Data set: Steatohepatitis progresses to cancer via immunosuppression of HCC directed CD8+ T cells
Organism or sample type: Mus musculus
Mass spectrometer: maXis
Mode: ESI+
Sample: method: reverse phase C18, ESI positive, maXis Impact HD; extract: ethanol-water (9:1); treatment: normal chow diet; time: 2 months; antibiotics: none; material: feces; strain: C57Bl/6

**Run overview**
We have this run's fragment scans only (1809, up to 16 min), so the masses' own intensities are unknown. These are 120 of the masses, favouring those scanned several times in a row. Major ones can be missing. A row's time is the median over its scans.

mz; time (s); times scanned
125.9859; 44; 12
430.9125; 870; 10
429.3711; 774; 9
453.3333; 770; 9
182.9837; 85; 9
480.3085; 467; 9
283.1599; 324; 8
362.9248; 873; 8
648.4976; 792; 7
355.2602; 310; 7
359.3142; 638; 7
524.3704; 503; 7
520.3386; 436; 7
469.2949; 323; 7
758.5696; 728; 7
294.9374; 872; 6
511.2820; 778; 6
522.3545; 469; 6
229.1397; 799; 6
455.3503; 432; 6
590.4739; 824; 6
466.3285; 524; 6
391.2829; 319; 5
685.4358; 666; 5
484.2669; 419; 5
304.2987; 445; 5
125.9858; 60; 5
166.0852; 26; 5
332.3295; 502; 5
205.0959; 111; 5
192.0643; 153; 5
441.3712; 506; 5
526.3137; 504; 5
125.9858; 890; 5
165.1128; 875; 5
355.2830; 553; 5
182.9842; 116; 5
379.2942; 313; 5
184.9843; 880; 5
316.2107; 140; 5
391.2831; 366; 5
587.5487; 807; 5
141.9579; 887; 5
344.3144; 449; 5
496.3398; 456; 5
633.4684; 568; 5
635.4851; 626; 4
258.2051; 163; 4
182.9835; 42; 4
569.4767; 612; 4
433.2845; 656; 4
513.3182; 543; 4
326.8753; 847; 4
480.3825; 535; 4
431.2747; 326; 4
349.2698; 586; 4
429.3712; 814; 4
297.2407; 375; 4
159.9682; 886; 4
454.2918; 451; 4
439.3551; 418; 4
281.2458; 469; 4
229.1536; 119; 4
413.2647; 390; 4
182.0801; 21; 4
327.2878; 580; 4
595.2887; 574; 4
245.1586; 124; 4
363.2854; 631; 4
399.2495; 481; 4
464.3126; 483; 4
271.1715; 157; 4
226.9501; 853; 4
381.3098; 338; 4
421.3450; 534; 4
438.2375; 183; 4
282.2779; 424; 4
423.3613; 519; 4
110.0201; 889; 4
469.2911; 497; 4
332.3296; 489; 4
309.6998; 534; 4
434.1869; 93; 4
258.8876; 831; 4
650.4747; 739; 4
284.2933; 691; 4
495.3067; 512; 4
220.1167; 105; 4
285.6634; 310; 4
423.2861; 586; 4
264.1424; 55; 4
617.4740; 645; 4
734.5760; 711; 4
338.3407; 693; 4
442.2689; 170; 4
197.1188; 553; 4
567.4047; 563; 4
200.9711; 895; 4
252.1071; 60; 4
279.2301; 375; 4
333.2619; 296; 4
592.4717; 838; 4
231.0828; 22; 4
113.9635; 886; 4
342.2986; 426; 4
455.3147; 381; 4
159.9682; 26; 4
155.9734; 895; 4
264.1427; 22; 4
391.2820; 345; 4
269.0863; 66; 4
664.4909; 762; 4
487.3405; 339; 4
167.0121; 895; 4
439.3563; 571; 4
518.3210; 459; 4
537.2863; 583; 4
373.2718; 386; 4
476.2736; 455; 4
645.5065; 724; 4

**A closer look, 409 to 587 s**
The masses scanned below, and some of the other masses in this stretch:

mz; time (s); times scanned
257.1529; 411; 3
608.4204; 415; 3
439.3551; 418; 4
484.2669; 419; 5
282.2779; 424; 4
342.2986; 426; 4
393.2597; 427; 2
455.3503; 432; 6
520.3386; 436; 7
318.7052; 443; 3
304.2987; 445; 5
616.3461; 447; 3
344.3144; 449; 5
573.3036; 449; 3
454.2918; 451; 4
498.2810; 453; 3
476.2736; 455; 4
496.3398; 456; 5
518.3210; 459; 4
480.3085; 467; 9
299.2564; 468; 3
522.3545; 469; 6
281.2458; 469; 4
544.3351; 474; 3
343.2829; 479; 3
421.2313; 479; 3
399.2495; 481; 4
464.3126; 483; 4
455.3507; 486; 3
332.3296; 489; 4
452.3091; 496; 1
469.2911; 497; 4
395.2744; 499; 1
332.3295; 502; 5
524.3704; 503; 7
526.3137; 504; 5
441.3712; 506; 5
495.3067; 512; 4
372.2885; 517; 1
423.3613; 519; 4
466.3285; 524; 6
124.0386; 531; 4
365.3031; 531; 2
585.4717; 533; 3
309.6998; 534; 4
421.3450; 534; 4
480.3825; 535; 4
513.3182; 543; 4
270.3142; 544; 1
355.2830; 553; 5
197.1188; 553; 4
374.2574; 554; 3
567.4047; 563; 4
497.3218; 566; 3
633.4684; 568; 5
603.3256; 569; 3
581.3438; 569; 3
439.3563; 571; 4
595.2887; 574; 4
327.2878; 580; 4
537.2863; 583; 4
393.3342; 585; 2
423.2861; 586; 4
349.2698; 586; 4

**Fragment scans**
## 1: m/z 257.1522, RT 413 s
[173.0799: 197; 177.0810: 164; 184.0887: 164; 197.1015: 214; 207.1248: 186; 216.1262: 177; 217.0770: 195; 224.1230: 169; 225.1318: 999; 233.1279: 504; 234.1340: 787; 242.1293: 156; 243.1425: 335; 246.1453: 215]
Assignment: Formula: undetermined. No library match.

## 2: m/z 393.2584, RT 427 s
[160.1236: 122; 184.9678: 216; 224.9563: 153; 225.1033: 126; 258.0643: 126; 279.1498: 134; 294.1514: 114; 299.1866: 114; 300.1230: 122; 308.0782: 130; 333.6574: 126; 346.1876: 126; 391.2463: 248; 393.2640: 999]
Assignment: Tentative composition C21H38NaO5+. This scan alone may not settle the call.

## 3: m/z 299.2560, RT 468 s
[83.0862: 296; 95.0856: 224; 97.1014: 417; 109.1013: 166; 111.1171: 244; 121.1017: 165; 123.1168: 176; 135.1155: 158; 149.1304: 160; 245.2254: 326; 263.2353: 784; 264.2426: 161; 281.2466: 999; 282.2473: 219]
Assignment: The ion is C18H35O3+. (p = 1.00).
Peaks:
281.2466 = C18H33O2+ (loss of H2O)
263.2353 = C18H31O+ (loss of 2 H2O)
245.2254 = C18H29+ (loss of 3 H2O)
135.1155 = C10H15+
123.1168 = C9H15+ (loss of C9H20O3)
121.1017 = C9H13+
111.1171 = C8H15+ (loss of C10H20O3)
109.1013 = C8H13+ (loss of C10H22O3)
97.1014 = C7H13+
95.0856 = C7H11+
83.0862 = C6H11+

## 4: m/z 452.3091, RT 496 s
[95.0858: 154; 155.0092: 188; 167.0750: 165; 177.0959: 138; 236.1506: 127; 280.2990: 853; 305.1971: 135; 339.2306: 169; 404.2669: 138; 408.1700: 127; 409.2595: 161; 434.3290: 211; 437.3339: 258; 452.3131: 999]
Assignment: Tentative composition C22H47NO6P+. This scan alone may not settle the call.

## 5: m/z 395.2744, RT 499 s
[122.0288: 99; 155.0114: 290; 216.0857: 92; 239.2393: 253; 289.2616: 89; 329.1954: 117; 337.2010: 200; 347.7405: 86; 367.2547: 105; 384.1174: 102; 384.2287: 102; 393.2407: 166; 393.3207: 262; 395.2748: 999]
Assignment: Formula: undetermined. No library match.

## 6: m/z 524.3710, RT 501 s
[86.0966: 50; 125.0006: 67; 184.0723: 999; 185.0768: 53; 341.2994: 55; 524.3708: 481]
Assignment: The ion is C26H55NO7P+. (p = 1.00). Class: Glycerophospholipids.
Peaks:
524.3708 = precursor
184.0723 = C5H15NO4P+
125.0006 = C2H6O4P+
86.0966 = C5H12N+

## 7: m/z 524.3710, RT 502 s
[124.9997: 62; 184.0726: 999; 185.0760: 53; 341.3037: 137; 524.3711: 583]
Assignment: The ion is C26H55NO7P+. (p = 1.00).
Peaks:
524.3711 = precursor
341.3037 = C21H41O3+ (loss of C5H14NO4P)
184.0726 = C5H15NO4P+
124.9997 = C2H6O4P+

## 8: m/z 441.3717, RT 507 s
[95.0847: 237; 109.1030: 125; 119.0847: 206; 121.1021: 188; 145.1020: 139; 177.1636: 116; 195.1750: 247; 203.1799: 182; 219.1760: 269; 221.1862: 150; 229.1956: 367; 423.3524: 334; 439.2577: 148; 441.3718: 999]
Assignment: The ion is C30H49O2+. (p = 0.93).
Peaks:
441.3718 = precursor
229.1956 = C17H25+
219.1760 = C15H23O+
203.1799 = C15H23+
195.1750 = C13H23O+
177.1636 = C13H21+
145.1020 = C11H13+
121.1021 = C9H13+
119.0847 = C9H11+
95.0847 = C7H11+

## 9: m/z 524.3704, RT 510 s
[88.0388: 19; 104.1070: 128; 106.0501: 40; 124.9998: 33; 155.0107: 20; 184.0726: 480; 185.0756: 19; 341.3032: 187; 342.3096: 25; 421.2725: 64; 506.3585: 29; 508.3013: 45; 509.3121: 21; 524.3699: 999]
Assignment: LPC 18:0, C26H54NO7P, [M+H]+; lysophosphatidylcholine by its class-specific fragments. Branching and the place of the chain on the backbone are not determined.
Peaks:
524.3699 = precursor
506.3585 = C26H53NO6P+ (loss of H2O)
421.2725 = C21H42O6P+ (loss of C5H13NO)
341.3032 = C21H41O3+ (loss of C5H14NO4P)
184.0726 = C5H15NO4P+
155.0107 = C3H8O5P+
124.9998 = C2H6O4P+
106.0501 = C3H8NO3+
104.1070 = C5H14NO+

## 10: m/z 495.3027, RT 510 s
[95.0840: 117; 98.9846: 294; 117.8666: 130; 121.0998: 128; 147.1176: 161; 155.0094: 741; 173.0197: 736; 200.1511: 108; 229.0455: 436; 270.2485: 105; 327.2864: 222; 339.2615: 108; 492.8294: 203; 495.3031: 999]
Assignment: Tentative composition C24H48O8P+. This scan alone may not settle the call. (p = 0.68).
Peaks:
495.3031 = precursor
327.2864 = C20H39O3+ (loss of C4H9O5P)
229.0455 = C6H14O7P+
173.0197 = C3H10O6P+
155.0094 = C3H8O5P+
147.1176 = C11H15+
121.0998 = C9H13+
98.9846 = H4O4P+
95.0840 = C7H11+

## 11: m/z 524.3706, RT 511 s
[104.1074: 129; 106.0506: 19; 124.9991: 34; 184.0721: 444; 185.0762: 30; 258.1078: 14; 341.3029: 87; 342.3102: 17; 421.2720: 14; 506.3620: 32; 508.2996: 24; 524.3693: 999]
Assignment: [M+H]+ of LPC 18:0, C26H54NO7P (rule-based lipid annotation). Branching and the place of the chain on the backbone are not determined.
Peaks:
524.3693 = precursor
506.3620 = C26H53NO6P+ (loss of H2O)
341.3029 = C21H41O3+ (loss of C5H14NO4P)
184.0721 = C5H15NO4P+
124.9991 = C2H6O4P+
106.0506 = C3H8NO3+
104.1074 = C5H14NO+

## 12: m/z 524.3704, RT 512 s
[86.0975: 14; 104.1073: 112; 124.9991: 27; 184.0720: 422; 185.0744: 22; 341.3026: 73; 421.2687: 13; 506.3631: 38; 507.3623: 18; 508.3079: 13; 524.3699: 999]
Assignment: lysophosphatidylcholine; LPC 18:0; C26H54NO7P; [M+H]+. Branching and the place of the chain on the backbone are not determined.
Peaks:
524.3699 = precursor
506.3631 = C26H53NO6P+ (loss of H2O)
341.3026 = C21H41O3+ (loss of C5H14NO4P)
184.0720 = C5H15NO4P+
124.9991 = C2H6O4P+
104.1073 = C5H14NO+

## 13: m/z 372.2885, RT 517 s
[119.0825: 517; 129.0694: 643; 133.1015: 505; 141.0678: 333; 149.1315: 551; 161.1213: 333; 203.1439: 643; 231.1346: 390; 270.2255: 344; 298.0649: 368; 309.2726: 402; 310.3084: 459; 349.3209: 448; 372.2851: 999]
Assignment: The ion is C24H38NO2+. This scan alone may not settle the call. Much of the strong signal is not assigned to this ion.

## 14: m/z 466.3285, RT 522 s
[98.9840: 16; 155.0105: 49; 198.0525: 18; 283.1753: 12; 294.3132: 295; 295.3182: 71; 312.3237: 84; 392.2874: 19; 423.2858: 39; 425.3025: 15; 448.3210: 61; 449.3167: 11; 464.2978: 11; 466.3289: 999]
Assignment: C23H49NO6P+; most likely C23H48NO6P as [M+H]+. No structure assigned. (p = 0.94). Class: Glycerophospholipids.
Chance of each structure for C23H48NO6P [M+H]+:
CCCCCCCCC=CCCCCCCCCNCCOP(=O)(O)OCC(O)CO (in silico) 9%
not listed 91%
Peaks:
466.3289 = precursor
448.3210 = C23H47NO5P+ (loss of H2O)
425.3025 = C21H46O6P+ (loss of C2H3N)
423.2858 = C21H44O6P+ (loss of C2H5N)
312.3237 = C20H42NO+ (loss of C3H7O5P)
294.3132 = C20H40N+ (loss of C3H9O6P)
198.0525 = C5H13NO5P+
155.0105 = C3H8O5P+
98.9840 = H4O4P+

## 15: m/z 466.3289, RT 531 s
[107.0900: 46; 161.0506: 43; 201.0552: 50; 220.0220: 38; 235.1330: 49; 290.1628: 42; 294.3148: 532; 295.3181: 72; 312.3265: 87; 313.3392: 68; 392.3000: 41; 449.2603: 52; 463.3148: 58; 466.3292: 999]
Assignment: The ion is C23H49NO6P+. (p = 0.92). Class: Glycerophospholipids.
Peaks:
466.3292 = precursor
312.3265 = C20H42NO+ (loss of C3H7O5P)
294.3148 = C20H40N+ (loss of C3H9O6P)
235.1330 = C14H19O3+

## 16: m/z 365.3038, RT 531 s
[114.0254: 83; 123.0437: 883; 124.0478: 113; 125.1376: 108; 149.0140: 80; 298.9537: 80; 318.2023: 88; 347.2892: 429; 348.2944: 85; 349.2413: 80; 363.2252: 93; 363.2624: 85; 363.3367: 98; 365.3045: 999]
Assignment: Tentative composition C23H41O3+. This scan alone may not settle the call. (p = 0.84).
Peaks:
365.3045 = precursor
123.0437 = C7H7O2+

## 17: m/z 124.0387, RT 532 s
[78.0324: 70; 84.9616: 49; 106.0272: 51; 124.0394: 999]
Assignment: C6H6NO2+; most likely C6H5NO2 as [M+H]+. No structure assigned. (p = 0.92).
Chance of each structure for C6H5NO2 [M+H]+:
Picolinic acid, O=C(O)c1ccccn1 48%
4H-furo[3,2-b]pyrrol-3-ol, Oc1coc2cc[nH]c12 7%
2-hydroxy-4-iminocyclohexa-2,5-dien-1-one, N=C1C=CC(=O)C(O)=C1 6%
not listed 39%
Peaks:
124.0394 = precursor
106.0272 = C6H4NO+ (loss of H2O)
78.0324 = C5H4N+ (loss of CH2O2)

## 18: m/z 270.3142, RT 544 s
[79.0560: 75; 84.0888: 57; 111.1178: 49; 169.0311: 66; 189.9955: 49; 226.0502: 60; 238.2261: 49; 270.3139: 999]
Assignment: Tentative composition C18H40N+. This scan alone may not settle the call.

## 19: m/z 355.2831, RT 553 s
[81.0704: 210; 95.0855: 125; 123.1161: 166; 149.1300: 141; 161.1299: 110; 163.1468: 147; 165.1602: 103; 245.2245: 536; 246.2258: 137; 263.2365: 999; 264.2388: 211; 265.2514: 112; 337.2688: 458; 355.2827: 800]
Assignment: C21H39O4+; most likely C21H38O4 as [M+H]+. No structure assigned. (p = 0.94).
Peaks:
355.2827 = precursor
265.2514 = C18H33O+ (loss of C3H6O3)
263.2365 = C18H31O+ (loss of C3H8O3)
245.2245 = C18H29+
163.1468 = C12H19+ (loss of C9H20O4)
123.1161 = C9H15+
95.0855 = C7H11+
81.0704 = C6H9+

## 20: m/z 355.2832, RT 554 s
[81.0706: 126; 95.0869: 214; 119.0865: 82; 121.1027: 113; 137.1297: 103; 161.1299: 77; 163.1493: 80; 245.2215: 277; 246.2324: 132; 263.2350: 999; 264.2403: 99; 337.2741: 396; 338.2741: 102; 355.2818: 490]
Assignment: Level 3: C21H38O4 | [M+H]+ | MG 18:2 or isomer.
Peaks:
355.2818 = precursor
337.2741 = C21H37O3+ (loss of H2O)
263.2350 = C18H31O+ (loss of C3H8O3)
163.1493 = C12H19+ (loss of C9H20O4)
121.1027 = C9H13+
119.0865 = C9H11+
95.0869 = C7H11+
81.0706 = C6H9+

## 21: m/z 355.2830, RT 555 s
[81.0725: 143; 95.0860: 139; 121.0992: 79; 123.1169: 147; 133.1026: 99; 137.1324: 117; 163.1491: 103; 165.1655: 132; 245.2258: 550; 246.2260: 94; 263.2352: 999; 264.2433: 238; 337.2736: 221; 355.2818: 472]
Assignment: C21H38O4, [M+H]+: MG 18:2 or an isomer (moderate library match).
Peaks:
355.2818 = precursor
337.2736 = C21H37O3+ (loss of H2O)
263.2352 = C18H31O+ (loss of C3H8O3)
245.2258 = C18H29+
163.1491 = C12H19+ (loss of C9H20O4)
137.1324 = C10H17+
133.1026 = C10H13+
123.1169 = C9H15+
95.0860 = C7H11+

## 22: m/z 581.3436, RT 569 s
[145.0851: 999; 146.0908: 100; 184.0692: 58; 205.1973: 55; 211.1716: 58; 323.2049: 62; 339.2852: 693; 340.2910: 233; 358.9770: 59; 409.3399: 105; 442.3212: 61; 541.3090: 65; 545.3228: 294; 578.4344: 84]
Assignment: Tentative composition C28H54O10P+. (p = 0.57).
Peaks:
545.3228 = C28H50O8P+ (loss of 2 H2O)
541.3090 = C25H50O10P+ (loss of C3H4)
409.3399 = C22H50O4P+ (loss of C6H4O6)
323.2049 = C15H31O7+
145.0851 = C7H13O3+

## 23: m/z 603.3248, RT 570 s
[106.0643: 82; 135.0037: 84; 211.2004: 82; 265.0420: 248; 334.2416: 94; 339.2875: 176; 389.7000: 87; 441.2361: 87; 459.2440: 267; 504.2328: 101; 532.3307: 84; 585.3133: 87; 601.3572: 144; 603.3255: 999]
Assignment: Tentative composition C28H53NaO10P+. This ion alone may not settle the call.

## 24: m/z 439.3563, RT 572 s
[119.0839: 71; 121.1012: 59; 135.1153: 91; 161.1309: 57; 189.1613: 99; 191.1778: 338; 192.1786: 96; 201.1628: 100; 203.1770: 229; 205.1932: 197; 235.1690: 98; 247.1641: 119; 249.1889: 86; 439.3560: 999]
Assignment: The ion is C30H47O2+. (p = 0.99).
Peaks:
439.3560 = precursor
235.1690 = C15H23O2+
205.1932 = C15H25+
201.1628 = C15H21+
191.1778 = C14H23+
161.1309 = C12H17+
135.1153 = C10H15+
121.1012 = C9H13+
119.0839 = C9H11+

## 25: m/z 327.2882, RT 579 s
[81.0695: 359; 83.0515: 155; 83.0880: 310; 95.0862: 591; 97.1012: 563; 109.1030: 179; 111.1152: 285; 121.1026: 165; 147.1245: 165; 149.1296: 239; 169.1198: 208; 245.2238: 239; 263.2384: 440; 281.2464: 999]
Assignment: Tentative composition C20H39O3+. (p = 0.86). Class: Fatty Acyls.
Peaks:
281.2464 = C18H33O2+ (loss of C2H6O)
263.2384 = C18H31O+
245.2238 = C18H29+
121.1026 = C9H13+
111.1152 = C8H15+
97.1012 = C7H13+
95.0862 = C7H11+
81.0695 = C6H9+

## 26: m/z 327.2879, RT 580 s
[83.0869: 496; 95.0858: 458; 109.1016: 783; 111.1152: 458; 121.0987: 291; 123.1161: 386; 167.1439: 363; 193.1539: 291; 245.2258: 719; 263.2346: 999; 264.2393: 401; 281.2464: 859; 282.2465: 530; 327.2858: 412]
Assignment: The ion is C20H39O3+. (p = 0.94). Class: Fatty Acyls.
Peaks:
327.2858 = precursor
281.2464 = C18H33O2+ (loss of C2H6O)
263.2346 = C18H31O+
245.2258 = C18H29+
167.1439 = C11H19O+ (loss of C9H20O2)
123.1161 = C9H15+
111.1152 = C8H15+
109.1016 = C8H13+
95.0858 = C7H11+
83.0869 = C6H11+

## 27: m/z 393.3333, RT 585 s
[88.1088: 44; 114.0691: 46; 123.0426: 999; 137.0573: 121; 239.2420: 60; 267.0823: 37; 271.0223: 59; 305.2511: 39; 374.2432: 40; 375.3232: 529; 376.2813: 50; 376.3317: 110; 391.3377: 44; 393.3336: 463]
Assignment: C25H45O3+; most likely C25H44O3 as [M+H]+. No structure assigned. (p = 0.88).
Peaks:
393.3336 = precursor
375.3232 = C25H43O2+ (loss of H2O)
123.0426 = C7H7O2+

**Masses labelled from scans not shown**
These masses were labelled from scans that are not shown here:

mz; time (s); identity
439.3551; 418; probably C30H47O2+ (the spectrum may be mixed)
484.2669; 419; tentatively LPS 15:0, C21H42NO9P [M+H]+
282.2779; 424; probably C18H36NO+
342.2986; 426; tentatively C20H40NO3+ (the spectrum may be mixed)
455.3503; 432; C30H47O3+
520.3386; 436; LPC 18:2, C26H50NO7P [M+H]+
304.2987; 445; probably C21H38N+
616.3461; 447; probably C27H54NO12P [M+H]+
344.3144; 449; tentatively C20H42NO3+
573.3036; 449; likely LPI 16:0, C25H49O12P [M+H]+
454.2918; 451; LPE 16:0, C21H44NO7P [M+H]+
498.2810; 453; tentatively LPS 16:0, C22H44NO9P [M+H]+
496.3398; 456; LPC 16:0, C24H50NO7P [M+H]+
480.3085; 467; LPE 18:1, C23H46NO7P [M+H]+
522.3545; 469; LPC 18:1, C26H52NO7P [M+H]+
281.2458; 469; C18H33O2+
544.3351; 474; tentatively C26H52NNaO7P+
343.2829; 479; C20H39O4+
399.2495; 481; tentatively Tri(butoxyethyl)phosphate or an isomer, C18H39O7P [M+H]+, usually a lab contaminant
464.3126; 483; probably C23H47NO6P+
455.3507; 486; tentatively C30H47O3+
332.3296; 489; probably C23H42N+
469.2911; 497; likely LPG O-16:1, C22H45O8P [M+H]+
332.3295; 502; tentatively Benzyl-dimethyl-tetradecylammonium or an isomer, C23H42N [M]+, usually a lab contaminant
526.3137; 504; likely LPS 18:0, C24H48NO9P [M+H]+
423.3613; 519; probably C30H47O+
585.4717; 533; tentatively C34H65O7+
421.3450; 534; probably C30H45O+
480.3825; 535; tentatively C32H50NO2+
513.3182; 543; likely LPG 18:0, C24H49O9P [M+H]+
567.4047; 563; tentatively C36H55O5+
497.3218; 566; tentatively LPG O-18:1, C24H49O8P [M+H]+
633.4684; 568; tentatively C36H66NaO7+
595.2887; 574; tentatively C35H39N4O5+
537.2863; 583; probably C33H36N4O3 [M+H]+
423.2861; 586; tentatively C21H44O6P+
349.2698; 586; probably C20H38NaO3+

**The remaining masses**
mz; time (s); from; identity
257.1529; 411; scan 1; not assigned
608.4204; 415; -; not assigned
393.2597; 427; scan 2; tentatively C21H38NaO5+
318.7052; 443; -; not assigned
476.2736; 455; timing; probably [M+Na]+ of the molecule that gives 454.2918 (LPE 16:0)
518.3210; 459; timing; probably [M+Na]+ of the molecule that gives 496.3398 (LPC 16:0)
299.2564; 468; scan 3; C18H35O3+
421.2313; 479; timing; probably [M+Na]+ of the molecule that gives 399.2495 (tentatively Tri(butoxyethyl)phosphate or an isomer), usually a lab contaminant
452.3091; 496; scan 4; tentatively C22H47NO6P+
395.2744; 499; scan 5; not assigned
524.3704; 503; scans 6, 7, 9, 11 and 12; LPC 18:0, C26H54NO7P [M+H]+
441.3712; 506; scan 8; C30H49O2+
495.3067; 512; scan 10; tentatively C24H48O8P+
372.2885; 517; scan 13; probably C24H38NO2+ (the spectrum may be mixed)
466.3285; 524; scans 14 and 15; probably C23H48NO6P [M+H]+
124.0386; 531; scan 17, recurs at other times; probably C6H5NO2 [M+H]+ (perhaps background, or a peak's tail)
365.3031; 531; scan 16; tentatively C23H41O3+
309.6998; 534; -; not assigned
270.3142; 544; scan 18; tentatively C18H40N+
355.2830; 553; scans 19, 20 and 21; tentatively MG 18:2 or an isomer, C21H38O4 [M+H]+
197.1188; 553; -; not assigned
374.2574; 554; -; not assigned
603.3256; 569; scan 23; tentatively C28H53NaO10P+
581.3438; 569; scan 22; tentatively C28H54O10P+
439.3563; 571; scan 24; C30H47O2+
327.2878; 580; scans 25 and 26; tentatively C20H39O3+
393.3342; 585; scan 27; probably C25H44O3 [M+H]+

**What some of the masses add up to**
- At 451 s, 2 masses probably come from one molecule, LPE 16:0 (C21H44NO7P): 454.2918 [M+H]+ and 476.2736 [M+Na]+.
- At 456 s, 2 masses probably come from one molecule, LPC 16:0 (C24H50NO7P): 496.3398 [M+H]+ and 518.3210 [M+Na]+.
- At 481 s, 2 masses probably come from one molecule, tentatively Tri(butoxyethyl)phosphate or an isomer (C18H39O7P), usually a lab contaminant: 399.2495 [M+H]+ and 421.2313 [M+Na]+.